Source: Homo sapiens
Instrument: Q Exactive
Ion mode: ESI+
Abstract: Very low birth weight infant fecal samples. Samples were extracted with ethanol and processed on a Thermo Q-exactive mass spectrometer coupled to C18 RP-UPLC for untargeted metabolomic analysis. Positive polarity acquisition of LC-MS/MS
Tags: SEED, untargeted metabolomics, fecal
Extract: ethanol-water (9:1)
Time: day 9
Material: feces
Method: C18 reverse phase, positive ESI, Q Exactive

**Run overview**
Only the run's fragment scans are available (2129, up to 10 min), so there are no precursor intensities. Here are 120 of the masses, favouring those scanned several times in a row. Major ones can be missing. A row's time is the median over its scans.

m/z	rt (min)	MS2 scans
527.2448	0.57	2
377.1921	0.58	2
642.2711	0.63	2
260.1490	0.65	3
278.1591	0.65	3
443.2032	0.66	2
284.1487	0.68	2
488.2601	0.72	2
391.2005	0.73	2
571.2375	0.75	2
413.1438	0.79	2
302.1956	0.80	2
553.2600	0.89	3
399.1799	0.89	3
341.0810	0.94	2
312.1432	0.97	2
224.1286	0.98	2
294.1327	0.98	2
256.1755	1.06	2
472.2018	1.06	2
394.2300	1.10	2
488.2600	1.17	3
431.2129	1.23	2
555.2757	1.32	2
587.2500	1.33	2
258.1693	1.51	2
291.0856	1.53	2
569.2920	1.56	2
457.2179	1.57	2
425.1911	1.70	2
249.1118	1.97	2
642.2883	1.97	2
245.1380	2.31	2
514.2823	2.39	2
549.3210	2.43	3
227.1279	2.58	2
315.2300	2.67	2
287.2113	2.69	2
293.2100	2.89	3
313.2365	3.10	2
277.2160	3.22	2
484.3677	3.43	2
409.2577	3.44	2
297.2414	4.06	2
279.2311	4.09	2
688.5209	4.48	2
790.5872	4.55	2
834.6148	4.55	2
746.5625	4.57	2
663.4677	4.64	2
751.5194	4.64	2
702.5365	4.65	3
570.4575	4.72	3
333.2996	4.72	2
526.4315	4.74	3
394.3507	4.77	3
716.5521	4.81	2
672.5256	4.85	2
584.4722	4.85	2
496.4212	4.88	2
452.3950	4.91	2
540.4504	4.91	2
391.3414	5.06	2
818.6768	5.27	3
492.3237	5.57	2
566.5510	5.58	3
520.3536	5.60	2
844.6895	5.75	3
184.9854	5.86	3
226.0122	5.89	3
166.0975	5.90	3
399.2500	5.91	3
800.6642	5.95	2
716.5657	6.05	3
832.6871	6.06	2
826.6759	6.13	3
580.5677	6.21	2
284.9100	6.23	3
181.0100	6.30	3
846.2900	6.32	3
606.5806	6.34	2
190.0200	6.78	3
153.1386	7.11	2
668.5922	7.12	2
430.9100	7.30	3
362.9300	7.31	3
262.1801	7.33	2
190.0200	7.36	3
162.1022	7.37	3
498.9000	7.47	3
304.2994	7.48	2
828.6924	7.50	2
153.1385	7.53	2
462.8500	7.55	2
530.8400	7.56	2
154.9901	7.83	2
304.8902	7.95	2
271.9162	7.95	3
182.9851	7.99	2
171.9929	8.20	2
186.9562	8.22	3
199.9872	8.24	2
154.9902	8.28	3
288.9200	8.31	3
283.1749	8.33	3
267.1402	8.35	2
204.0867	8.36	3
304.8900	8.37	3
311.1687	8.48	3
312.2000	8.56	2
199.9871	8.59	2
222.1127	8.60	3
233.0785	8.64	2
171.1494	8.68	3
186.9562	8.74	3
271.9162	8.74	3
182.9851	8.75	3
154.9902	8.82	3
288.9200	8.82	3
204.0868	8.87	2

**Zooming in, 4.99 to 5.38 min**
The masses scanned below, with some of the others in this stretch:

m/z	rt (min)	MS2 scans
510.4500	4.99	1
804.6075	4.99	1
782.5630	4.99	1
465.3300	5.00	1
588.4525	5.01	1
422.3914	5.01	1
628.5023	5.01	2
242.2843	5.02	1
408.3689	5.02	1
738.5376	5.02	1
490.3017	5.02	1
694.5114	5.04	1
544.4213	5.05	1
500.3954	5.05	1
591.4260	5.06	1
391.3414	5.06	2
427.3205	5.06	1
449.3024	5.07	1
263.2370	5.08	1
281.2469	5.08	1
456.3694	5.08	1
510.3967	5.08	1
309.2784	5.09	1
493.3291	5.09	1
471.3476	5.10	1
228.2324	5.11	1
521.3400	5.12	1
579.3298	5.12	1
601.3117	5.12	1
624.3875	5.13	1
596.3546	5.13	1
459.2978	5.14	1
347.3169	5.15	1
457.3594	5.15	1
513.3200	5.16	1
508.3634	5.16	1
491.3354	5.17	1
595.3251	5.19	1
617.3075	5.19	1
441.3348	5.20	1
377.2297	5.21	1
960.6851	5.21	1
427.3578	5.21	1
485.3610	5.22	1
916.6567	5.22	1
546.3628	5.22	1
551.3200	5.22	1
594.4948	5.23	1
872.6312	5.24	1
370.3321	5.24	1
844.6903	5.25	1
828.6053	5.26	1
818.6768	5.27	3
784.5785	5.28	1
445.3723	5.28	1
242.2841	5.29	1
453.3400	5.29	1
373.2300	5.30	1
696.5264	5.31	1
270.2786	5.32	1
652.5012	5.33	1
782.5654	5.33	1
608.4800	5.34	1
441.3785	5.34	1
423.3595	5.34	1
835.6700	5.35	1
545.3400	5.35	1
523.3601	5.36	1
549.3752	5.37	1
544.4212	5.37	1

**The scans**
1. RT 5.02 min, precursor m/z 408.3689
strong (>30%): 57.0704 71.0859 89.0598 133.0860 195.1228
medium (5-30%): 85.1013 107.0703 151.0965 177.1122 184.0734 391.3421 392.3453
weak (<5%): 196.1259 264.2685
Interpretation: Tentatively 2-[2-[2-(2-tetradecoxyethoxy)ethoxy]ethoxy]ethanol, CCCCCCCCCCCCCCOCCOCCOCCOCCO or a related isomer (C22H46O5, [M+NH4]+). Confidence 0.69. Class: Organooxygen compounds.
Annotated peaks:
  m/z 391.3421 C22H47O5+ loss of NH3
  m/z 195.1228 C8H19O5+
  m/z 151.0965 C6H15O4+
  m/z 107.0703 C4H11O3+
  m/z 85.1013 C6H13+
  m/z 71.0859 C5H11+
  m/z 57.0704 C4H9+

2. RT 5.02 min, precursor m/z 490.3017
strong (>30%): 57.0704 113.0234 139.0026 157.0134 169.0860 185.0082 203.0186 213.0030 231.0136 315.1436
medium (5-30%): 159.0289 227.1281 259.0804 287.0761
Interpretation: Likely formula C24H40O9 ([M+NH4]+, ion C24H44NO9+). Confidence 0.97. Class: Carboxylic acids and derivatives.
Annotated peaks:
  m/z 315.1436 C15H23O7+
  m/z 259.0804 C11H15O7+
  m/z 231.0136 C8H7O8+
  m/z 227.1281 C12H19O4+
  m/z 213.0030 C8H5O7+
  m/z 203.0186 C7H7O7+
  m/z 185.0082 C7H5O6+
  m/z 169.0860 C9H13O3+
  m/z 159.0289 C6H7O5+
  m/z 157.0134 C6H5O5+
  m/z 113.0234 C5H5O3+
  m/z 57.0704 C4H9+

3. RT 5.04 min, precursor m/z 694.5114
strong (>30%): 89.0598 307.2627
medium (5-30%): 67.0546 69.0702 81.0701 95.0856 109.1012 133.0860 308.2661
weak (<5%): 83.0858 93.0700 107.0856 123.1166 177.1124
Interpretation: Likely formula C36H68O11 ([M+NH4]+, ion C36H72NO11+). Confidence 0.92.
Annotated peaks:
  m/z 307.2627 C20H35O2+
  m/z 177.1124 C8H17O4+
  m/z 133.0860 C6H13O3+
  m/z 123.1166 C9H15+
  m/z 109.1012 C8H13+
  m/z 107.0856 C8H11+
  m/z 95.0856 C7H11+
  m/z 89.0598 C4H9O2+
  m/z 83.0858 C6H11+
  m/z 81.0701 C6H9+
  m/z 69.0702 C5H9+
  m/z 67.0546 C5H7+
Possible structures for C36H68O11 [M+NH4]+ (probability):
  CCCCCC=CCC=CCCCCCCCC(=O)OCCOCCOCCOCCOCCOCCOCCOCCOCCO (in silico) (0.22)
  other (0.78)

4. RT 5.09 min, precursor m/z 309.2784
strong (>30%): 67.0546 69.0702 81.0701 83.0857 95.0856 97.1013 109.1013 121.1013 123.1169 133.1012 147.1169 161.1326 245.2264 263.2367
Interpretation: Likely formula C20H36O2 ([M+H]+, ion C20H37O2+). Confidence 0.70. Class: Fatty Acyls.
Annotated peaks:
  m/z 263.2367 C18H31O+ loss of C2H6O
  m/z 245.2264 C18H29+
  m/z 161.1326 C12H17+
  m/z 147.1169 C11H15+
  m/z 133.1012 C10H13+
  m/z 123.1169 C9H15+
  m/z 121.1013 C9H13+
  m/z 109.1013 C8H13+
  m/z 97.1013 C7H13+
  m/z 95.0856 C7H11+
  m/z 83.0857 C6H11+
  m/z 81.0701 C6H9+
  m/z 69.0702 C5H9+
  m/z 67.0546 C5H7+

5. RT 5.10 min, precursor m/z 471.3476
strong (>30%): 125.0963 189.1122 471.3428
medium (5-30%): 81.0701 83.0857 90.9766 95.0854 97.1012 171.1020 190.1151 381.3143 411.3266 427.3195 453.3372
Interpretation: Best ion formula, uncertain: C30H47O4+. Confidence 0.53.
Annotated peaks:
  m/z 471.3428 C30H47O4+ precursor
  m/z 453.3372 C30H45O3+ loss of H2O
  m/z 427.3195 C28H43O3+ loss of C2H4O
  m/z 411.3266 C28H43O2+ loss of C2H4O2
  m/z 381.3143 C27H41O+ loss of C3H6O3
  m/z 189.1122 C9H17O4+
  m/z 171.1020 C9H15O3+
  m/z 125.0963 C8H13O+
  m/z 97.1012 C7H13+
  m/z 95.0854 C7H11+
  m/z 83.0857 C6H11+
  m/z 81.0701 C6H9+

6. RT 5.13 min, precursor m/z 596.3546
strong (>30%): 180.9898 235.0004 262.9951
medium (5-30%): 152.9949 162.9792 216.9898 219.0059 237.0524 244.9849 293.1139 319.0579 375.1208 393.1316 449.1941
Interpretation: Likely formula C28H51O10P ([M+NH4]+, ion C28H55NO10P+). Confidence 0.79.
Annotated peaks:
  m/z 319.0579 C12H16O8P+
  m/z 293.1139 C12H22O6P+
  m/z 262.9951 C8H8O8P+
  m/z 244.9849 C8H6O7P+
  m/z 237.0524 C8H14O6P+
  m/z 235.0004 C7H8O7P+
  m/z 219.0059 C7H8O6P+
  m/z 216.9898 C7H6O6P+
  m/z 180.9898 C4H6O6P+
  m/z 162.9792 C4H4O5P+
  m/z 152.9949 C3H6O5P+
Possible structures for C28H51O10P [M+NH4]+ (probability):
  CCCCOC(=O)CC(C(=O)OCCCC)P(=O)(OCCCC)C(CC(=O)OCCCC)C(=O)OCCCC (in silico) (0.16)
  other (0.84)

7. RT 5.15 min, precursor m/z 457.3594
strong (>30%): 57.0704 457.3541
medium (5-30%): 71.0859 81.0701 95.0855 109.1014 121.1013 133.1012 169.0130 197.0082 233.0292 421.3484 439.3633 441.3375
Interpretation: Low-mass fragments fit 133.1012 C10H13+, 121.1013 C9H13+, 109.1014 C8H13+, 95.0855 C7H11+, 81.0701 C6H9+, 71.0859 C5H11+, 57.0704 C4H9+.

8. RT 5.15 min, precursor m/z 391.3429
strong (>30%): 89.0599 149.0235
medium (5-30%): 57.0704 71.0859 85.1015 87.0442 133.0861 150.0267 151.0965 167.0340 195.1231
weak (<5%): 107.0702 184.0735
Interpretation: Elutes with scan 1, and together they fit one molecule, C22H46O5, as [M+NH4]+ there and [M+H]+ here. So this ion is probably C22H47O5+.
Annotated peaks:
  m/z 195.1231 C8H19O5+
  m/z 151.0965 C6H15O4+
  m/z 107.0702 C4H11O3+
  m/z 87.0442 C4H7O2+
  m/z 85.1015 C6H13+
  m/z 71.0859 C5H11+
  m/z 57.0704 C4H9+
Possible structures for C22H46O5 [M+H]+ (probability):
  2-[2-[2-(2-tetradecoxyethoxy)ethoxy]ethoxy]ethanol, CCCCCCCCCCCCCCOCCOCCOCCOCCO (0.46)
  other (0.54)

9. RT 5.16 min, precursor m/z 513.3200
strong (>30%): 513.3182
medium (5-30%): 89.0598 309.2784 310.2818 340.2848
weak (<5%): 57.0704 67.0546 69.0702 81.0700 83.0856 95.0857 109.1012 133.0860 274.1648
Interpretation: Best ion formula, uncertain: C29H46NaO6+. This ion alone may not settle the call. Confidence 0.52.
Annotated peaks:
  m/z 513.3182 C29H46NaO6+ precursor
  m/z 109.1012 C8H13+
  m/z 95.0857 C7H11+
  m/z 83.0856 C6H11+
  m/z 81.0700 C6H9+
  m/z 69.0702 C5H9+
  m/z 67.0546 C5H7+
  m/z 57.0704 C4H9+

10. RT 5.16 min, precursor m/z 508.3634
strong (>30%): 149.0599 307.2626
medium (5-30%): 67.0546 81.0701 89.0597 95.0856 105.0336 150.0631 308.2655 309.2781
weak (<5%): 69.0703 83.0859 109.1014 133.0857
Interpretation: Formula candidates: C29H50NO6+, score 0.76. Assuming C29H50NO6+: assigned product ions: 309.2781 C20H37O2+, 307.2626 C20H35O2+, 149.0599 C9H9O2+, 109.1014 C8H13+, 105.0336 C7H5O+, 95.0856 C7H11+, 81.0701 C6H9+, 69.0703 C5H9+, 67.0546 C5H7+.

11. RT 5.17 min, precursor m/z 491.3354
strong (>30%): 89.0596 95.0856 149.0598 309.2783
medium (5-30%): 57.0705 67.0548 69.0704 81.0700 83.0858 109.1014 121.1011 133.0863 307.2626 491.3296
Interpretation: Best ion formula, uncertain: C29H47O6+. This scan alone may not settle the call. Confidence 0.84.
Annotated peaks:
  m/z 309.2783 C20H37O2+
  m/z 307.2626 C20H35O2+
  m/z 149.0598 C9H9O2+
  m/z 121.1011 C9H13+
  m/z 109.1014 C8H13+
  m/z 95.0856 C7H11+
  m/z 83.0858 C6H11+
  m/z 81.0700 C6H9+
  m/z 69.0704 C5H9+
  m/z 67.0548 C5H7+
  m/z 57.0705 C4H9+
Possible structures for C29H46O6 [M+H]+ (probability):
  CCCCCCC(O)CC=CCCCCCCCC(=O)OCCOCCOC(=O)c1ccccc1 (in silico) (0.11)
  other (0.89)

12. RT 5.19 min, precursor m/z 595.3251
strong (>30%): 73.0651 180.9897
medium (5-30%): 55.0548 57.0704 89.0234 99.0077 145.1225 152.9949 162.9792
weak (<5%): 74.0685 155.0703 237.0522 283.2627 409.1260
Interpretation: Low-mass fragments fit 99.0077 C4H3O3+, 89.0234 C3H5O3+, 73.0651 C4H9O+, 57.0704 C4H9+, 55.0548 C4H7+. Formula candidates: C28H52O11P+, score 0.12.

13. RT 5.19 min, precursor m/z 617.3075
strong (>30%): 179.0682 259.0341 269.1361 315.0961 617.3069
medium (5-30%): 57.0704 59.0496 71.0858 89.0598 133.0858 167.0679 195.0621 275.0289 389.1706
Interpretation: Low-mass fragments fit 89.0598 C4H9O2+, 71.0858 C5H11+, 59.0496 C3H7O+, 57.0704 C4H9+. Possible markers: 89.0598 (polyethylene glycol unit).

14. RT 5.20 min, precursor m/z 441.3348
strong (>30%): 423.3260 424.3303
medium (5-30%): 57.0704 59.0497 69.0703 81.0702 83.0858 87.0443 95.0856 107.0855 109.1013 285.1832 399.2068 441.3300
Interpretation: Likely formula C29H44O3 ([M+H]+, ion C29H45O3+). Confidence 0.85.
Annotated peaks:
  m/z 423.3260 C29H43O2+ loss of H2O
  m/z 285.1832 C19H25O2+
  m/z 109.1013 C8H13+
  m/z 107.0855 C8H11+
  m/z 95.0856 C7H11+
  m/z 87.0443 C4H7O2+
  m/z 83.0858 C6H11+
  m/z 81.0702 C6H9+
  m/z 69.0703 C5H9+
  m/z 59.0497 C3H7O+
  m/z 57.0704 C4H9+

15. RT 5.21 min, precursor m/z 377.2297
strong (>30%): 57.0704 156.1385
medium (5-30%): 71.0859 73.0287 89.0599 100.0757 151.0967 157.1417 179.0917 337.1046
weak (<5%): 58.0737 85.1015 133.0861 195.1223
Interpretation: Best ion formula, uncertain: C22H33O5+. May be an in-source fragment. Confidence 0.70.
Annotated peaks:
  m/z 179.0917 C7H15O5+
  m/z 151.0967 C6H15O4+
  m/z 85.1015 C6H13+
  m/z 73.0287 C3H5O2+
  m/z 71.0859 C5H11+
  m/z 57.0704 C4H9+

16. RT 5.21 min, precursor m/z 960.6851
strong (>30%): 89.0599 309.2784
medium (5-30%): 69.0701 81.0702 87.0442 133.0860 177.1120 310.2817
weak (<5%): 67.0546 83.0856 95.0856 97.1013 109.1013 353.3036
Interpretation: Low-mass fragments fit 89.0599 C4H9O2+, 87.0442 C4H7O2+, 81.0702 C6H9+, 69.0701 C5H9+. Possible markers: 89.0599 (polyethylene glycol unit).

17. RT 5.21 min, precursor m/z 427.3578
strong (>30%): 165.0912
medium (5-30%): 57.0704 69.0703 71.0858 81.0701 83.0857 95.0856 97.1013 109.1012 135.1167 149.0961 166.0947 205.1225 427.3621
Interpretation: Likely formula C29H46O2 ([M+H]+, ion C29H47O2+). Confidence 0.71.
Annotated peaks:
  m/z 427.3621 C29H47O2+ precursor
  m/z 205.1225 C13H17O2+
  m/z 165.0912 C10H13O2+
  m/z 149.0961 C10H13O+
  m/z 135.1167 C10H15+
  m/z 109.1012 C8H13+
  m/z 97.1013 C7H13+
  m/z 95.0856 C7H11+
  m/z 83.0857 C6H11+
  m/z 81.0701 C6H9+
  m/z 71.0858 C5H11+
  m/z 69.0703 C5H9+
  m/z 57.0704 C4H9+
Possible structures for C29H46O2 [M+H]+ (probability):
  CC(C)=CCCC(C)=CCCC(C)CCCC1(C)CCc2c(C)c(O)c(C)c(C)c2O1 (0.44)
  other (0.56)

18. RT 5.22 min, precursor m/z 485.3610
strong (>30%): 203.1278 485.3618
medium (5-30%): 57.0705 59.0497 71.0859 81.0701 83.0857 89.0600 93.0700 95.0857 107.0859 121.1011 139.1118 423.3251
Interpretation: Best ion formula, uncertain: C31H49O4+. This scan alone may not settle the call. Confidence 0.70.
Annotated peaks:
  m/z 485.3618 C31H49O4+ precursor
  m/z 423.3251 C29H43O2+ loss of C2H6O2
  m/z 203.1278 C10H19O4+
  m/z 139.1118 C9H15O+
  m/z 121.1011 C9H13+
  m/z 107.0859 C8H11+
  m/z 95.0857 C7H11+
  m/z 93.0700 C7H9+
  m/z 83.0857 C6H11+
  m/z 81.0701 C6H9+
  m/z 71.0859 C5H11+
  m/z 59.0497 C3H7O+
  m/z 57.0705 C4H9+

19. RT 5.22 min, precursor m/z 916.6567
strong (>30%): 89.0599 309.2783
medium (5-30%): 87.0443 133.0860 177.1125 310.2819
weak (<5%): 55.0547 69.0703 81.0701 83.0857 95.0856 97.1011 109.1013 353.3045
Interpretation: [M+NH4]+ of C46H90O16; probably CCCCCCCCC=CCCCCCCCC(=O)OCCOCCOCCOCCOCCOCCOCCOCCOCCOCCOCCOCCOCCOCCO or a near isomer. Confidence 0.74.
Annotated peaks:
  m/z 309.2783 C20H37O2+
  m/z 177.1125 C8H17O4+
  m/z 133.0860 C6H13O3+
  m/z 89.0599 C4H9O2+
  m/z 87.0443 C4H7O2+
  m/z 69.0703 C5H9+

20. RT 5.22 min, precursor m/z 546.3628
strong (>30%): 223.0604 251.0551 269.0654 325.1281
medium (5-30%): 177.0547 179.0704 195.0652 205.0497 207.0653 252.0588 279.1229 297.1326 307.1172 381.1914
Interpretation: Likely formula C28H48O9 ([M+NH4]+, ion C28H52NO9+). Confidence 0.88.
Annotated peaks:
  m/z 297.1326 C15H21O6+
  m/z 279.1229 C15H19O5+
  m/z 269.0654 C12H13O7+
  m/z 251.0551 C12H11O6+
  m/z 223.0604 C11H11O5+
  m/z 207.0653 C11H11O4+
  m/z 205.0497 C11H9O4+
  m/z 195.0652 C10H11O4+
  m/z 179.0704 C10H11O3+
  m/z 177.0547 C10H9O3+

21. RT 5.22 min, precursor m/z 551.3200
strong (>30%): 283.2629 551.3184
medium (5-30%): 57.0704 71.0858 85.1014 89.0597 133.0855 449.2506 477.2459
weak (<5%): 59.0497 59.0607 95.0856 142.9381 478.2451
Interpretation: Elutes with scan 20, and together they fit one molecule, C28H48O9, as [M+NH4]+ there and [M+Na]+ here. The ion is then C28H48NaO9+.
Annotated peaks:
  m/z 551.3184 C28H48NaO9+ precursor
  m/z 477.2459 C24H38NaO8+ loss of C4H10O
  m/z 283.2629 C18H35O2+
  m/z 133.0855 C6H13O3+
  m/z 95.0856 C7H11+
  m/z 89.0597 C4H9O2+
  m/z 85.1014 C6H13+
  m/z 71.0858 C5H11+
  m/z 59.0497 C3H7O+
  m/z 57.0704 C4H9+

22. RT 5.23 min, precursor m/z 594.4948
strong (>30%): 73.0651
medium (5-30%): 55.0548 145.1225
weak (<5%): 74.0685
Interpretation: Best ion formula, uncertain: C32H68NO8+. Confidence 0.52.
Annotated peaks:
  m/z 145.1225 C8H17O2+
  m/z 73.0651 C4H9O+
  m/z 55.0548 C4H7+
Possible structures for C32H64O8 [M+NH4]+ (probability):
  1,6,11,16,21,26,31,36-octaoxacyclotetracontane, C1CCOCCCCOCCCCOCCCCOCCCCOCCCCOCCCCOCCCCOC1 (0.32)
  other (0.68)

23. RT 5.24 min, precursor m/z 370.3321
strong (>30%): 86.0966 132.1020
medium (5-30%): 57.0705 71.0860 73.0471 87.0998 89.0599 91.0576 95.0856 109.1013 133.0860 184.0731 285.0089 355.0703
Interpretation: Level 3: C22H43NO3 | [M+H]+ | Leu-C16:0 or isomer | C(CCCCCCCCCC)CCCCC(=O)NC(CC(C)C)C(=O)O Chain isomers are possible.
Annotated peaks:
  m/z 132.1020 C6H14NO2+
  m/z 109.1013 C8H13+
  m/z 95.0856 C7H11+
  m/z 86.0966 C5H12N+
  m/z 71.0860 C5H11+
  m/z 57.0705 C4H9+

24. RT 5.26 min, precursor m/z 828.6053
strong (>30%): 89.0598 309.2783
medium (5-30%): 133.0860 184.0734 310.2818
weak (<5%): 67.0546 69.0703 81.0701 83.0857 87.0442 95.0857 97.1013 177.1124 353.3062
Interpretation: Tentatively CCCCCCCCC=CCCCCCCCC(=O)OCCOCCOCCOCCOCCOCCOCCOCCOCCOCCOCCOCCO or a related isomer (C42H82O14, [M+NH4]+). Confidence 0.69.
Annotated peaks:
  m/z 309.2783 C20H37O2+
  m/z 177.1124 C8H17O4+
  m/z 133.0860 C6H13O3+
  m/z 89.0598 C4H9O2+
  m/z 83.0857 C6H11+

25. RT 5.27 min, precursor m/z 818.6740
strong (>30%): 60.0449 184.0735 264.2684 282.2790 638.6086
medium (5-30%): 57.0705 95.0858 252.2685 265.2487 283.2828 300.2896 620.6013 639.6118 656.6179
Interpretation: Losses from the precursor: C6H10O5 to 656.6179, C6H12O6 to 638.6086. Low-mass fragments fit 95.0858 C7H11+, 60.0449 C2H6NO+, 57.0705 C4H9+.

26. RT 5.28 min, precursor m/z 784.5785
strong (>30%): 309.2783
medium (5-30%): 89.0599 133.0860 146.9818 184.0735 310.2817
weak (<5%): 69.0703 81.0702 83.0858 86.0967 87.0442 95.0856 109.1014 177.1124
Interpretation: Likely formula C40H78O13 ([M+NH4]+, ion C40H82NO13+). This scan alone may not settle the call. Confidence 0.89.
Annotated peaks:
  m/z 309.2783 C20H37O2+
  m/z 177.1124 C8H17O4+
  m/z 133.0860 C6H13O3+
  m/z 89.0599 C4H9O2+
  m/z 69.0703 C5H9+
Possible structures for C40H78O13 [M+NH4]+ (probability):
  CCCCCCCCC=CCCCCCCCC(=O)OCCOCCOCCOCCOCCOCCOCCOCCOCCOCCOCCO (in silico) (0.16)
  other (0.84)

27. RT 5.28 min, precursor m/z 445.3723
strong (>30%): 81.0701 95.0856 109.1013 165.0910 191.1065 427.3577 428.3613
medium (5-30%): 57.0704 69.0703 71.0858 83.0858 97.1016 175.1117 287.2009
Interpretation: Low-mass fragments fit 109.1013 C8H13+, 97.1016 C7H13+, 95.0856 C7H11+, 83.0858 C6H11+, 81.0701 C6H9+, 71.0858 C5H11+, 69.0703 C5H9+, 57.0704 C4H9+.

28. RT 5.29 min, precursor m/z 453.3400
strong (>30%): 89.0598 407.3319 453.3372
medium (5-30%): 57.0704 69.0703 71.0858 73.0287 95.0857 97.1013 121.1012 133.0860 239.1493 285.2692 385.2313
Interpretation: Low-mass fragments fit 121.1012 C9H13+, 97.1013 C7H13+, 95.0857 C7H11+, 89.0598 C4H9O2+, 73.0287 C3H5O2+, 71.0858 C5H11+, 69.0703 C5H9+, 57.0704 C4H9+. Possible markers: 89.0598 (polyethylene glycol unit).

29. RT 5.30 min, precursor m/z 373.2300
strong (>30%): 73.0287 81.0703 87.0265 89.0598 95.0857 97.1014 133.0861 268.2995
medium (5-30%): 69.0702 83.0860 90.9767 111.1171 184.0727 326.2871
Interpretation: Low-mass fragments fit 133.0861 C6H13O3+, 111.1171 C8H15+, 97.1014 C7H13+, 95.0857 C7H11+, 89.0598 C4H9O2+, 83.0860 C6H11+, 81.0703 C6H9+, 73.0287 C3H5O2+, 69.0702 C5H9+. Possible markers: 133.0861 (polyethylene glycol unit), 89.0598 (polyethylene glycol unit).

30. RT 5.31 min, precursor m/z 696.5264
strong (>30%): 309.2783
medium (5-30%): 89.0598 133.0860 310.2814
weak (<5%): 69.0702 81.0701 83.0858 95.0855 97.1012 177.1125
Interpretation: Tentatively CCCCCCCCC=CCCCCCCCC(=O)OCCOCCOCCOCCOCCOCCOCCOCCOCCO or a related isomer (C36H70O11, [M+NH4]+). Confidence 0.65.
Annotated peaks:
  m/z 309.2783 C20H37O2+
  m/z 133.0860 C6H13O3+
  m/z 89.0598 C4H9O2+

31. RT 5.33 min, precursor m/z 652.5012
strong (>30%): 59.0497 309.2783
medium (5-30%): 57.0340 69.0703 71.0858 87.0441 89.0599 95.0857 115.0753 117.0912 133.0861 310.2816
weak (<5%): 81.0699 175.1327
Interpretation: Tentatively CCCCCCCCC=CCCCCCCCC(=O)OCCOCCOCCOCCOCCOCCOCCOCCO or a related isomer (C34H66O10, [M+NH4]+). Confidence 0.55. Class: Fatty Acyls.
Annotated peaks:
  m/z 309.2783 C20H37O2+
  m/z 175.1327 C9H19O3+
  m/z 117.0912 C6H13O2+
  m/z 115.0753 C6H11O2+
  m/z 95.0857 C7H11+
  m/z 87.0441 C4H7O2+
  m/z 81.0699 C6H9+
  m/z 71.0858 C5H11+
  m/z 69.0703 C5H9+
  m/z 59.0497 C3H7O+
  m/z 57.0340 C3H5O+

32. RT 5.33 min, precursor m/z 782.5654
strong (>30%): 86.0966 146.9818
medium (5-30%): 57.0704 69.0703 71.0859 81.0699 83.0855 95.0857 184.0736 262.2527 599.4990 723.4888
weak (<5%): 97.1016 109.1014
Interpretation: Lipid PC 34:1 (C42H82NO8P, [M+Na]+); chains and positions are not fixed. Confidence 0.93.
Annotated peaks:
  m/z 262.2527 C18H32N+
  m/z 146.9818 C2H5NaO4P+
  m/z 109.1014 C8H13+
  m/z 97.1016 C7H13+
  m/z 95.0857 C7H11+
  m/z 86.0966 C5H12N+
  m/z 83.0855 C6H11+
  m/z 81.0699 C6H9+
  m/z 71.0859 C5H11+
  m/z 69.0703 C5H9+
  m/z 57.0704 C4H9+

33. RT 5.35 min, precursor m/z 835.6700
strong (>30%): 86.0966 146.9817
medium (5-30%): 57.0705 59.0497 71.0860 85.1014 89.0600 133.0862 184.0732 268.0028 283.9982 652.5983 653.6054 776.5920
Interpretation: Likely formula C47H93N2O6P ([M+Na]+, ion C47H93N2NaO6P+). Confidence 0.93. Class: Sphingolipids.
Annotated peaks:
  m/z 776.5920 C44H84NNaO6P+ loss of C3H9N
  m/z 146.9817 C2H5NaO4P+
  m/z 86.0966 C5H12N+
  m/z 85.1014 C6H13+
  m/z 71.0860 C5H11+
  m/z 59.0497 C3H7O+
  m/z 57.0705 C4H9+

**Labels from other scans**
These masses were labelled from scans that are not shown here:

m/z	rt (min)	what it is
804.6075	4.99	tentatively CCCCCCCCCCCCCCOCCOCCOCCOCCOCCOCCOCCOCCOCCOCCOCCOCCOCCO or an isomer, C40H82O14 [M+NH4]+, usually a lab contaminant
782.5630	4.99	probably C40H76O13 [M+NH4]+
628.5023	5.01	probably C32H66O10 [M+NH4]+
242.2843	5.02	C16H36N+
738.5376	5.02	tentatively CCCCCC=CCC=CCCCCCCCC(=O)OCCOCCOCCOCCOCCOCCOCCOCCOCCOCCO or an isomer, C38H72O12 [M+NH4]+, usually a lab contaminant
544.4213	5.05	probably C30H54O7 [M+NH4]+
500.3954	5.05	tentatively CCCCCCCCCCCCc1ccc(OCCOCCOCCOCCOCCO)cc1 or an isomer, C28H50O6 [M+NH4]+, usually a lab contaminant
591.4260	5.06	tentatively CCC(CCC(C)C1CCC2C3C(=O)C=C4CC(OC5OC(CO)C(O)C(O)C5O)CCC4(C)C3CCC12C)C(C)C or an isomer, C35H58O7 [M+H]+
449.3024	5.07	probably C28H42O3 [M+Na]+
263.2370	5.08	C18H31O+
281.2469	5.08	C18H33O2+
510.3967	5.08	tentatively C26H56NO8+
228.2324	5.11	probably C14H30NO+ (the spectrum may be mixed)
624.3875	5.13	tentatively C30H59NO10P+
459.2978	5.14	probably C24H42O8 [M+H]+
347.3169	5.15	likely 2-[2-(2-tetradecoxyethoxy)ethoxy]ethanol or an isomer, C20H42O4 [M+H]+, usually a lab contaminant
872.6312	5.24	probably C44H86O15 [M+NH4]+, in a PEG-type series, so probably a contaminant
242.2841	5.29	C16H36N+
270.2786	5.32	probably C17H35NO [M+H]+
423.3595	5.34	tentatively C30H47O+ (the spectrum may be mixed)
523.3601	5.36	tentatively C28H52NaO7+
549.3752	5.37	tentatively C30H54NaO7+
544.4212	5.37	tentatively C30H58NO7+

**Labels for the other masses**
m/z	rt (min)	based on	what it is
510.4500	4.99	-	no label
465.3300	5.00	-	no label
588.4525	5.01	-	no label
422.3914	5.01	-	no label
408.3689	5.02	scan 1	tentatively 2-[2-[2-(2-tetradecoxyethoxy)ethoxy]ethoxy]ethanol or an isomer, C22H46O5 [M+NH4]+, usually a lab contaminant
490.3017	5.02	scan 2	probably C24H40O9 [M+NH4]+
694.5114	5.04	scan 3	probably C36H68O11 [M+NH4]+
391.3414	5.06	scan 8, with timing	probably [M+H]+ of the molecule that gives 408.3689 (C22H46O5), usually a lab contaminant
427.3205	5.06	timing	probably [M+H]+ of the molecule that gives 449.3024 (C28H42O3)
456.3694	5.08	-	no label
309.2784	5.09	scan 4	probably C20H36O2 [M+H]+
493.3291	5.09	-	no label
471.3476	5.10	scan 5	tentatively C30H47O4+
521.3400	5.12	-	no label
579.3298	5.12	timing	probably [M+H]+ of the molecule that gives 596.3546 (C28H51O10P)
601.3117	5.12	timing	probably [M+Na]+ of the molecule that gives 596.3546 (C28H51O10P)
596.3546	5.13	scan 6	probably C28H51O10P [M+NH4]+
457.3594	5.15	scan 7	no label
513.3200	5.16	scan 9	tentatively C29H46NaO6+
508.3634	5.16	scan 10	no label
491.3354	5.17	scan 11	tentatively C29H47O6+
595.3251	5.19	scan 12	no label
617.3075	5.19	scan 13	no label
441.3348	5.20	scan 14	probably C29H44O3 [M+H]+
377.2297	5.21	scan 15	tentatively C22H33O5+
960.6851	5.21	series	likely a PEG-type polymer or detergent, one of a series 44.026 Da apart in neutral mass
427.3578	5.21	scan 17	probably C29H46O2 [M+H]+
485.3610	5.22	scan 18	tentatively C31H49O4+
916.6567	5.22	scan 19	likely CCCCCCCCC=CCCCCCCCC(=O)OCCOCCOCCOCCOCCOCCOCCOCCOCCOCCOCCOCCOCCOCCO or an isomer, C46H90O16 [M+NH4]+, usually a lab contaminant
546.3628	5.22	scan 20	probably C28H48O9 [M+NH4]+
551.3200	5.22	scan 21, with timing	probably [M+Na]+ of the molecule that gives 546.3628 (C28H48O9)
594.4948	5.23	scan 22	tentatively C32H68NO8+
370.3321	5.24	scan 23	tentatively Leu-C16:0 or an isomer, C22H43NO3 [M+H]+
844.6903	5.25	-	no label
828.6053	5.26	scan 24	tentatively CCCCCCCCC=CCCCCCCCC(=O)OCCOCCOCCOCCOCCOCCOCCOCCOCCOCCOCCOCCO or an isomer, C42H82O14 [M+NH4]+, usually a lab contaminant
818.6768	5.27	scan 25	no label
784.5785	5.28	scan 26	probably C40H78O13 [M+NH4]+, in a PEG-type series, so probably a contaminant
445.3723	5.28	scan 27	no label
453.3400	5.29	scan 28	no label
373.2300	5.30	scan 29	no label
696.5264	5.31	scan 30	tentatively CCCCCCCCC=CCCCCCCCC(=O)OCCOCCOCCOCCOCCOCCOCCOCCOCCO or an isomer, C36H70O11 [M+NH4]+, usually a lab contaminant
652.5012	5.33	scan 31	tentatively CCCCCCCCC=CCCCCCCCC(=O)OCCOCCOCCOCCOCCOCCOCCOCCO or an isomer, C34H66O10 [M+NH4]+, usually a lab contaminant
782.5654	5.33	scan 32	PC 34:1, C42H82NO8P [M+Na]+
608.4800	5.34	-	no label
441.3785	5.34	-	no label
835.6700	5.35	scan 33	probably C47H93N2O6P [M+Na]+
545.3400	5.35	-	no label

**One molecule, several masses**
- At 5.02 min, 2 masses probably come from one molecule, tentatively 2-[2-[2-(2-tetradecoxyethoxy)ethoxy]ethoxy]ethanol or an isomer (C22H46O5), usually a lab contaminant: 408.3689 [M+NH4]+ and 391.3414 [M+H]+.
- At 5.07 min, 2 masses probably come from one molecule, C28H42O3: 449.3024 [M+Na]+ and 427.3205 [M+H]+.
- At 5.13 min, 3 masses probably come from one molecule, C28H51O10P: 596.3546 [M+NH4]+, 579.3298 [M+H]+ and 601.3117 [M+Na]+.
- At 5.22 min, 2 masses probably come from one molecule, C28H48O9: 546.3628 [M+NH4]+ and 551.3200 [M+Na]+.